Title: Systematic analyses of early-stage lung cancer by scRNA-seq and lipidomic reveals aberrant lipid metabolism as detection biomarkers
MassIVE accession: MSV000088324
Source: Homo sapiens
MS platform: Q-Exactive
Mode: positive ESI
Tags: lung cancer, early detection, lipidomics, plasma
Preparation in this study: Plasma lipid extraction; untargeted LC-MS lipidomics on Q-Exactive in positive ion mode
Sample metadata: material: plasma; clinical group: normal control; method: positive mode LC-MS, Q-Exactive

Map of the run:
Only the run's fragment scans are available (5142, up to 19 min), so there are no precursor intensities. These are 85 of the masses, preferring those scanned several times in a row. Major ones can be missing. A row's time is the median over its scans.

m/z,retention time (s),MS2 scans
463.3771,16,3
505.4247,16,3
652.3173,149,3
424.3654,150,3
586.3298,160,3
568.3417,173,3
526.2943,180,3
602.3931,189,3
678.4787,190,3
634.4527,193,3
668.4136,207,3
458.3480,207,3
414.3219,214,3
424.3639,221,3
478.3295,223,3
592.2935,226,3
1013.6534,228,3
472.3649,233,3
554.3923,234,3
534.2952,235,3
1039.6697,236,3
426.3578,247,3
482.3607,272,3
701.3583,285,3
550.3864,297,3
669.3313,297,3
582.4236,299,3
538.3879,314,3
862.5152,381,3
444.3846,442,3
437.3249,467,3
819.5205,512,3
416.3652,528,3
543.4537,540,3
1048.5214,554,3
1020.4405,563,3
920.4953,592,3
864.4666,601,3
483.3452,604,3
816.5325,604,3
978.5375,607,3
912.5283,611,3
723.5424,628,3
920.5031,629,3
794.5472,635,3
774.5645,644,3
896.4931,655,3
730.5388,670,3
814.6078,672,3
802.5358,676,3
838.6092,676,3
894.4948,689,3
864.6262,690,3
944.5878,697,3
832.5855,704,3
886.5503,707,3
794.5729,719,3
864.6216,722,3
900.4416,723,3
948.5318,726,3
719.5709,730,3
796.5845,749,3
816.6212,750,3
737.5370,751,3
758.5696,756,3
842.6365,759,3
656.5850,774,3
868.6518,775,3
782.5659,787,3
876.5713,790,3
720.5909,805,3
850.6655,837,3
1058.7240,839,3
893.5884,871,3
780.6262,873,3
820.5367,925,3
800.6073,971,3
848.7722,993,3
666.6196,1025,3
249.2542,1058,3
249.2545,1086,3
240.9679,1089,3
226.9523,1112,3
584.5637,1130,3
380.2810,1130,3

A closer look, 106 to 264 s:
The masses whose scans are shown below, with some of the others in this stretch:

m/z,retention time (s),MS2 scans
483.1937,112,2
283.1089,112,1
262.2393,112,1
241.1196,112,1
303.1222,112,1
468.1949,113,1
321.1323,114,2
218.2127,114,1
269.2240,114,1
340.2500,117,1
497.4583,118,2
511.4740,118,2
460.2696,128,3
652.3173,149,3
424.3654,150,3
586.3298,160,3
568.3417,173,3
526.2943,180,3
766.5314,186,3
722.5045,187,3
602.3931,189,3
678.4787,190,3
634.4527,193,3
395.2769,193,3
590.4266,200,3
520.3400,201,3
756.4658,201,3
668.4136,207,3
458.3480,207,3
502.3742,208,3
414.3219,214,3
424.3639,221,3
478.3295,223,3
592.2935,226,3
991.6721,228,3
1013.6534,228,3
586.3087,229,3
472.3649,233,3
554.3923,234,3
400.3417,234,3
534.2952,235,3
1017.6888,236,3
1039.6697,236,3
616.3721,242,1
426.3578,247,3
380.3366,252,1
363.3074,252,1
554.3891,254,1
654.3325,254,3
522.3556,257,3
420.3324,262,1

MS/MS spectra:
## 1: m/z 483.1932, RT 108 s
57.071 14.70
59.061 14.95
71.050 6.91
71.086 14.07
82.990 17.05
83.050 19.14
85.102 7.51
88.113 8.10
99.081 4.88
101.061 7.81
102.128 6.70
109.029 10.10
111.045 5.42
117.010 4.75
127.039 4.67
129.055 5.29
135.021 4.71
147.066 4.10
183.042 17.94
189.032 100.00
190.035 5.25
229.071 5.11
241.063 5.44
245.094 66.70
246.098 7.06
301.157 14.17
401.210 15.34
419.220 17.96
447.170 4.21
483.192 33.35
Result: Likely metal adduct ion.

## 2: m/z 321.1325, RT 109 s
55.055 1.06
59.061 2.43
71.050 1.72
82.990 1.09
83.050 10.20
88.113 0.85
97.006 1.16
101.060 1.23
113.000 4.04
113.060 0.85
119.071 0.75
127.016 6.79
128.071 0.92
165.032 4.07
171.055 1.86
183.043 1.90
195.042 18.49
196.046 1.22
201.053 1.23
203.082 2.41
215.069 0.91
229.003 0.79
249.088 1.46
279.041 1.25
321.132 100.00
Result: Composition C15H22NaO6+; not identified further. Another ion of the same compound would help confirm this.

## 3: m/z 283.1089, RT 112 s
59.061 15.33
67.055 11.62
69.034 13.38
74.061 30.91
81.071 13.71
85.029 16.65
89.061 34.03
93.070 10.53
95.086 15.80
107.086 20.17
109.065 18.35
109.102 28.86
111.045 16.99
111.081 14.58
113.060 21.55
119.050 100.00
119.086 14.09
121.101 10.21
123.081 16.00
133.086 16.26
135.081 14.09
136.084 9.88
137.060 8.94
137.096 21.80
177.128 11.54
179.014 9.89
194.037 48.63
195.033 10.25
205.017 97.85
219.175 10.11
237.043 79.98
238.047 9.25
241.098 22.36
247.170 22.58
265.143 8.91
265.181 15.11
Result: Likely formula C16H14N2O3 ([M+H]+, ion C16H15N2O3+). This scan alone may not settle the call.
Peak formulas, by exact mass:
- m/z 59.061 C2H7N2+
- m/z 67.055 C5H7+
- m/z 69.034 C4H5O+
- m/z 74.061 C3H8NO+
- m/z 81.071 C6H9+
- m/z 85.029 C4H5O2+
- m/z 93.070 C7H9+
- m/z 107.086 C8H11+
- m/z 109.065 C7H9O+
- m/z 111.045 C6H7O2+
- m/z 113.060 C6H9O2+
- m/z 119.050 C8H7O+
- m/z 119.086 C9H11+
- m/z 123.081 C8H11O+
- m/z 135.081 C9H11O+
- m/z 137.060 C8H9O2+
- m/z 241.098 C14H13N2O2+

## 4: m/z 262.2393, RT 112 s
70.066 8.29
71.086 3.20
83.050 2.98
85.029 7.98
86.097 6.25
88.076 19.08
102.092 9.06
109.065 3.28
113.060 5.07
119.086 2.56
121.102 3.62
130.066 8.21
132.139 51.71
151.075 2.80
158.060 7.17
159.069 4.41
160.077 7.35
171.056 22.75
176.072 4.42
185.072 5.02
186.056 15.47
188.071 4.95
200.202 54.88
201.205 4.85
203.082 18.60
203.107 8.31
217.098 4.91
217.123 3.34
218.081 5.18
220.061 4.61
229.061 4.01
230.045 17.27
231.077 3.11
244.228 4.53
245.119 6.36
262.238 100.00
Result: Tentatively 2-[2-(2-hydroxyethoxy)ethyl-octylamino]ethanol, CCCCCCCCN(CCO)CCOCCO (C14H31NO3, [M+H]+).
Peak formulas, by exact mass:
- m/z 70.066 C4H8N+
- m/z 71.086 C5H11+
- m/z 83.050 C5H7O+
- m/z 85.029 C4H5O2+
- m/z 86.097 C5H12N+
- m/z 88.076 C4H10NO+
- m/z 102.092 C5H12NO+
- m/z 109.065 C7H9O+
- m/z 113.060 C6H9O2+
- m/z 119.086 C9H11+
- m/z 121.102 C9H13+
- m/z 132.139 C7H18NO+
- m/z 200.202 C12H26NO+
- m/z 244.228 C14H30NO2+
- m/z 262.238 C14H32NO3+ (precursor)
Ranked candidates for C14H31NO3 [M+H]+:
- 0.50 2-[2-(2-hydroxyethoxy)ethyl-octylamino]ethanol, CCCCCCCCN(CCO)CCOCCO
- 0.50 none of these

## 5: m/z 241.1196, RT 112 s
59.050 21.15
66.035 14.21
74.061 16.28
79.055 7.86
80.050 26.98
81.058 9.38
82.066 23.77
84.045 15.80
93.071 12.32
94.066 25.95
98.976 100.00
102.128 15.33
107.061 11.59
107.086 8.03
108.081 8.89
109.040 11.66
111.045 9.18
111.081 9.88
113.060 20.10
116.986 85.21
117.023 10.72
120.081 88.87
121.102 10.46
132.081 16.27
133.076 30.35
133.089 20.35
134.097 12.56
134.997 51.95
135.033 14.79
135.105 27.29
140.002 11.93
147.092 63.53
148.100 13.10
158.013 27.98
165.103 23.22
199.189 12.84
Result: By mass alone: 134.097 C9H12N+, 121.102 C9H13+, 120.081 C8H10N+, 108.081 C7H10N+, 107.086 C8H11+, 94.066 C6H8N+, 93.071 C7H9+, 84.045 C4H6NO+, 82.066 C5H8N+, 80.050 C5H6N+, 79.055 C6H7+, 74.061 C3H8NO+, 66.035 C4H4N+, 59.050 C3H7O+. Commonly read as 120.081 (phenylalanine immonium), 84.045 (glutamate or glutamine fragment), though other structures fit.

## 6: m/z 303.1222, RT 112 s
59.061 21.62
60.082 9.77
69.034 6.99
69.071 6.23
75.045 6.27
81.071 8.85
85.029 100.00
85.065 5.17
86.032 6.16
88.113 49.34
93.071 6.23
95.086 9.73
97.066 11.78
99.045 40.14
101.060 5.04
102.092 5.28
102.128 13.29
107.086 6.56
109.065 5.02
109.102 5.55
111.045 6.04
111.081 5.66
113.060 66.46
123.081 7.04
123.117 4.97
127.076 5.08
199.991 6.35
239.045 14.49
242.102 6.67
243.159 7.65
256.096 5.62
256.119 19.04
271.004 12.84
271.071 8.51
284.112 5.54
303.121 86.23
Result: By mass alone: 109.102 C8H13+, 107.086 C8H11+, 102.128 C6H16N+, 95.086 C7H11+, 93.071 C7H9+, 88.113 C5H14N+, 85.029 C4H5O2+, 81.071 C6H9+, 75.045 C3H7O2+, 69.071 C5H9+, 60.082 C3H10N+, 59.061 C2H7N2+. Commonly read as 85.029 (the acylcarnitine marker), though other structures fit.

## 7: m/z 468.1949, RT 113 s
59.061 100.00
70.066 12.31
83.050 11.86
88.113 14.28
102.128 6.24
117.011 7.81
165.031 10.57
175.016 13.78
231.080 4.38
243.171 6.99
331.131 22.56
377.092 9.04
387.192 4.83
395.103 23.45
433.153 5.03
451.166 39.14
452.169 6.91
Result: By mass alone: 102.128 C6H16N+, 88.113 C5H14N+, 70.066 C4H8N+, 59.061 C2H7N2+.

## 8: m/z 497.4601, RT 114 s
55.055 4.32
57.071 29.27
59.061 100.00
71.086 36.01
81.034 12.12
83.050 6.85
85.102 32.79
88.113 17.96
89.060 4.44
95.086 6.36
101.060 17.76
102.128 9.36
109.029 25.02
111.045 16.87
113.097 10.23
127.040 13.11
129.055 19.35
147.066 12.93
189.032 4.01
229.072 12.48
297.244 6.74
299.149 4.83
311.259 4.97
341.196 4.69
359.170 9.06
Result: Composition C31H61O4+; not identified further. Class: Fatty Acyls. This scan alone may not settle the call.
Peak formulas, by exact mass:
- m/z 55.055 C4H7+
- m/z 57.071 C4H9+
- m/z 71.086 C5H11+
- m/z 81.034 C5H5O+
- m/z 83.050 C5H7O+
- m/z 85.102 C6H13+
- m/z 95.086 C7H11+
- m/z 101.060 C5H9O2+
- m/z 109.029 C6H5O2+
- m/z 111.045 C6H7O2+
- m/z 113.097 C7H13O+
- m/z 127.040 C6H7O3+
- m/z 129.055 C6H9O3+
- m/z 147.066 C6H11O4+
- m/z 297.244 C18H33O3+
- m/z 311.259 C19H35O3+

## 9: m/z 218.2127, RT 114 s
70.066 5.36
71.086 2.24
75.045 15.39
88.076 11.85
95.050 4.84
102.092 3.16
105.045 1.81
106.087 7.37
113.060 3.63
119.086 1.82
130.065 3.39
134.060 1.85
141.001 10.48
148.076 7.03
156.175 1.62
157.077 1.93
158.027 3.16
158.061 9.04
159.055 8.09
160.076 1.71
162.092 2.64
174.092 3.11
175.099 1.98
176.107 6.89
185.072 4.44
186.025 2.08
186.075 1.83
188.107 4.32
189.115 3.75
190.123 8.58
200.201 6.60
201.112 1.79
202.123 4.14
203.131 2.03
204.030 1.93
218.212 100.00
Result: Likely formula C12H27NO2 ([M+H]+, ion C12H28NO2+).

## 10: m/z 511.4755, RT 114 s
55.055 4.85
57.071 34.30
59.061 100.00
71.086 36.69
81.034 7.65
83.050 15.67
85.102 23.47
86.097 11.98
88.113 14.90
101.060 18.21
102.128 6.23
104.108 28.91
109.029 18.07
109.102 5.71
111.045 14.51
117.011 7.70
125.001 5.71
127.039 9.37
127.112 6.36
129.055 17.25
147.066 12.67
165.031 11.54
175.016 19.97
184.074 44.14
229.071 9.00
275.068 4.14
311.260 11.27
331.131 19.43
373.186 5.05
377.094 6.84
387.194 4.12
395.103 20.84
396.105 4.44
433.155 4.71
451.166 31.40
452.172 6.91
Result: By mass alone: 109.102 C8H13+, 104.108 C5H14NO+, 102.128 C6H16N+, 88.113 C5H14N+, 86.097 C5H12N+, 85.102 C6H13+, 71.086 C5H11+, 59.061 C2H7N2+, 57.071 C4H9+. Commonly read as 104.108 (choline), though other structures fit.

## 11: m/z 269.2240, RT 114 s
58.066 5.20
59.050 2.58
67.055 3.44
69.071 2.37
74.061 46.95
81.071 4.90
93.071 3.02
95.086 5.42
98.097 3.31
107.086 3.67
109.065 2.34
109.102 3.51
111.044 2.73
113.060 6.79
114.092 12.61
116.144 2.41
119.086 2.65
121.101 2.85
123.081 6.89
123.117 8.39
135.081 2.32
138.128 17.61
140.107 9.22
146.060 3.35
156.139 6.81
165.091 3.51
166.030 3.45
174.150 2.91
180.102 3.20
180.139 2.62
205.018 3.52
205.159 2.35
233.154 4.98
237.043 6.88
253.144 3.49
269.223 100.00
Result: Ranked ion formulas (unconfirmed): C15H29N2O2+ 0.22. By mass alone: 119.086 C9H11+, 116.144 C7H18N+, 109.102 C8H13+, 107.086 C8H11+, 98.097 C6H12N+, 95.086 C7H11+, 93.071 C7H9+, 81.071 C6H9+, 74.061 C3H8NO+, 69.071 C5H9+, 67.055 C5H7+, 59.050 C3H7O+, 58.066 C3H8N+.

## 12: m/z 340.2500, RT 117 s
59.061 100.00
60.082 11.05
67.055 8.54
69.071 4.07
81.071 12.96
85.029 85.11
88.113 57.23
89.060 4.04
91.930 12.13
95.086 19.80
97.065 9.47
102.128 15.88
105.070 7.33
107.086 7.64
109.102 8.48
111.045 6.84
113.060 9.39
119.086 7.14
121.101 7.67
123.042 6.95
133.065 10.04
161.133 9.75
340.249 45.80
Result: Composition C19H34NO4+; not identified further. Class: Fatty Acyls.
Peak formulas, by exact mass:
- m/z 60.082 C3H10N+
- m/z 67.055 C5H7+
- m/z 69.071 C5H9+
- m/z 81.071 C6H9+
- m/z 85.029 C4H5O2+
- m/z 88.113 C5H14N+
- m/z 95.086 C7H11+
- m/z 97.065 C6H9O+
- m/z 102.128 C6H16N+
- m/z 105.070 C8H9+
- m/z 107.086 C8H11+
- m/z 109.102 C8H13+
- m/z 111.045 C6H7O2+
- m/z 113.060 C6H9O2+
- m/z 119.086 C9H11+
- m/z 121.101 C9H13+
- m/z 133.065 C9H9O+
- m/z 161.133 C12H17+
- m/z 340.249 C19H34NO4+ (precursor)

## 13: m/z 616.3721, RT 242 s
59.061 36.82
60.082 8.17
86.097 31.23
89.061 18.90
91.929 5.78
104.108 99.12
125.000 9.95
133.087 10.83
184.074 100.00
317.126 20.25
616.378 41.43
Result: By mass alone: 104.108 C5H14NO+, 89.061 C4H9O2+, 86.097 C5H12N+, 60.082 C3H10N+, 59.061 C2H7N2+. Commonly read as 104.108 (choline), 89.061 (polyethylene glycol unit), though other structures fit.

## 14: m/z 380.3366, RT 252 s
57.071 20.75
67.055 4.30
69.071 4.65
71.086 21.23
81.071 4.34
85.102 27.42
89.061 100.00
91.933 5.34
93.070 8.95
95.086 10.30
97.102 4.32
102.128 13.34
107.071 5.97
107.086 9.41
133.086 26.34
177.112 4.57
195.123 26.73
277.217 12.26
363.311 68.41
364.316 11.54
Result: [M+NH4]+ of C20H42O5; probably 3,6,9,12-Tetraoxatetracosan-1-ol, CCCCCCCCCCCCOCCOCCOCCOCCO or a near isomer. Class: Organooxygen compounds.
Peak formulas, by exact mass:
- m/z 57.071 C4H9+
- m/z 67.055 C5H7+
- m/z 69.071 C5H9+
- m/z 71.086 C5H11+
- m/z 81.071 C6H9+
- m/z 85.102 C6H13+
- m/z 93.070 C7H9+
- m/z 95.086 C7H11+
- m/z 97.102 C7H13+
- m/z 107.071 C4H11O3+
- m/z 107.086 C8H11+
- m/z 195.123 C8H19O5+
- m/z 363.311 C20H43O5+

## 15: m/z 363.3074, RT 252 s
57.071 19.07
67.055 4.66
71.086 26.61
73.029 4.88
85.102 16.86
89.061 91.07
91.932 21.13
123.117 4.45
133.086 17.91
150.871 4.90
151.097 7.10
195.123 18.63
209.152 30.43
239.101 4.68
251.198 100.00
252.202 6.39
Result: Elutes with scan 14, and the two masses fit one molecule, C20H42O5, as [M+NH4]+ there and [M+H]+ here. The ion is then C20H43O5+.
Peak formulas, by exact mass:
- m/z 57.071 C4H9+
- m/z 67.055 C5H7+
- m/z 71.086 C5H11+
- m/z 73.029 C3H5O2+
- m/z 85.102 C6H13+
- m/z 123.117 C9H15+
- m/z 151.097 C6H15O4+
- m/z 195.123 C8H19O5+

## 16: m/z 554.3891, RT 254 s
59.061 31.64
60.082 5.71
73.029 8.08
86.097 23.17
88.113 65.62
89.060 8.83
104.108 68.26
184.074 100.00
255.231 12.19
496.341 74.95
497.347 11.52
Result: Ion formula probably C26H57N3O7P+.
Peak formulas, by exact mass:
- m/z 59.061 C2H7N2+
- m/z 60.082 C3H10N+
- m/z 73.029 C3H5O2+
- m/z 86.097 C5H12N+
- m/z 88.113 C5H14N+
- m/z 104.108 C5H14NO+
- m/z 496.341 C24H51NO7P+

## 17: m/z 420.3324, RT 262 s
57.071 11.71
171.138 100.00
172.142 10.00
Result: [M+NH4]+ of C22H42O6, probably Triethylene glycol bis(2-ethylhexanoate), CCCCC(CC)C(=O)OCCOCCOCCOC(=O)C(CC)CCCC.
Peak formulas, by exact mass:
- m/z 57.071 C4H9+ (piece *CCCC)
- m/z 171.138 C10H19O2+ (piece *CCOC(=O)C(CC)CCCC)
Ranked candidates for C22H42O6 [M+NH4]+:
- 0.86 Triethylene glycol bis(2-ethylhexanoate), CCCCC(CC)C(=O)OCCOCCOCCOC(=O)C(CC)CCCC
- 0.14 none of these

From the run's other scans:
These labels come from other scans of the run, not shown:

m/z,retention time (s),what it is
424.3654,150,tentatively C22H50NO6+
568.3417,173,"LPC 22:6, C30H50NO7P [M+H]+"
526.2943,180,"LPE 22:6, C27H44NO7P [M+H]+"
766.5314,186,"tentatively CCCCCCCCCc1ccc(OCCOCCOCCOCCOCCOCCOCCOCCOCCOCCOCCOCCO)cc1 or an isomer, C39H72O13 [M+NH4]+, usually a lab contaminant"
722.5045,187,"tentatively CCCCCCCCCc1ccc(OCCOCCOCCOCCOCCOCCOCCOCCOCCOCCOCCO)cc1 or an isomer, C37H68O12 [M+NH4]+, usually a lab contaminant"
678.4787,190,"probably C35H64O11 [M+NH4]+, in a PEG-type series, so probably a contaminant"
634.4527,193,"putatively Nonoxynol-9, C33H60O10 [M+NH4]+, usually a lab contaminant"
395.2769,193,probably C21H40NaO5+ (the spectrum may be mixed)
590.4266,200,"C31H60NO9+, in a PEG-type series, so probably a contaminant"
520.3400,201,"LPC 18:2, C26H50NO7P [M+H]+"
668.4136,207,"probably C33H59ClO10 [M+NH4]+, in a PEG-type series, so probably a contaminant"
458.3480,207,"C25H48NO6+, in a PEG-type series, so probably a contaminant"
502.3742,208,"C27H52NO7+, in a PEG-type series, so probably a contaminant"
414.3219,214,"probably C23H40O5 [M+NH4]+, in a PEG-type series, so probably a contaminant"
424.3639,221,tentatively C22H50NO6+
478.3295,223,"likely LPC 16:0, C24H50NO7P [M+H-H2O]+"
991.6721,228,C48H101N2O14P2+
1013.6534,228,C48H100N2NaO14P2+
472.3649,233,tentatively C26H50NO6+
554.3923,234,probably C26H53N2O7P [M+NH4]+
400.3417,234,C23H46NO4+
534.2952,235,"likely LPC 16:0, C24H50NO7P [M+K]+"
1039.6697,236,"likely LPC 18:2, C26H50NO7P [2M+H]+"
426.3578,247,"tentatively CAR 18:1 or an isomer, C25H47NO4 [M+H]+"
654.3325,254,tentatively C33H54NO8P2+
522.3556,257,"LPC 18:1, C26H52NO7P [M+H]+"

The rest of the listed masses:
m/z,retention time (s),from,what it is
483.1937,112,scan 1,probably a metal adduct ion
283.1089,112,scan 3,probably C16H14N2O3 [M+H]+
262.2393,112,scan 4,"tentatively 2-[2-(2-hydroxyethoxy)ethyl-octylamino]ethanol, C14H31NO3 [M+H]+, usually a lab contaminant"
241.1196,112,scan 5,unlabelled
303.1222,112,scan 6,unlabelled
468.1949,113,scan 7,unlabelled
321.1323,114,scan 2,probably C15H22NaO6+
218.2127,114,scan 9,probably C12H27NO2 [M+H]+
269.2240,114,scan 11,unlabelled
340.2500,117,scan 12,C19H34NO4+
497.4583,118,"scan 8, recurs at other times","probably C31H61O4+ (perhaps background, or a peak's tail)"
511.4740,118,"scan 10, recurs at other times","unlabelled (perhaps background, or a peak's tail)"
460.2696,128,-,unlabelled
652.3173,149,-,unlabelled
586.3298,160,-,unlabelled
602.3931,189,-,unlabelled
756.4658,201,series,"probably a PEG-type polymer or detergent, one of a series 44.026 Da apart in neutral mass"
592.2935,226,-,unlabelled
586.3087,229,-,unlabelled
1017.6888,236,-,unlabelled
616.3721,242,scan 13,unlabelled
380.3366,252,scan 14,"likely 3,6,9,12-Tetraoxatetracosan-1-ol or an isomer, C20H42O5 [M+NH4]+, usually a lab contaminant"
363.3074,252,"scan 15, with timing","probably [M+H]+ of the molecule that gives 380.3366 (likely 3,6,9,12-Tetraoxatetracosan-1-ol or an isomer), usually a lab contaminant"
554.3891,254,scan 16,tentatively C26H57N3O7P+
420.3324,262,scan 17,"likely Triethylene glycol bis(2-ethylhexanoate), C22H42O6 [M+NH4]+, usually a lab contaminant"

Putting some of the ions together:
- At 252 s, 2 masses probably come from one molecule, likely 3,6,9,12-Tetraoxatetracosan-1-ol or an isomer (C20H42O5), usually a lab contaminant: 380.3366 [M+NH4]+ and 363.3074 [M+H]+.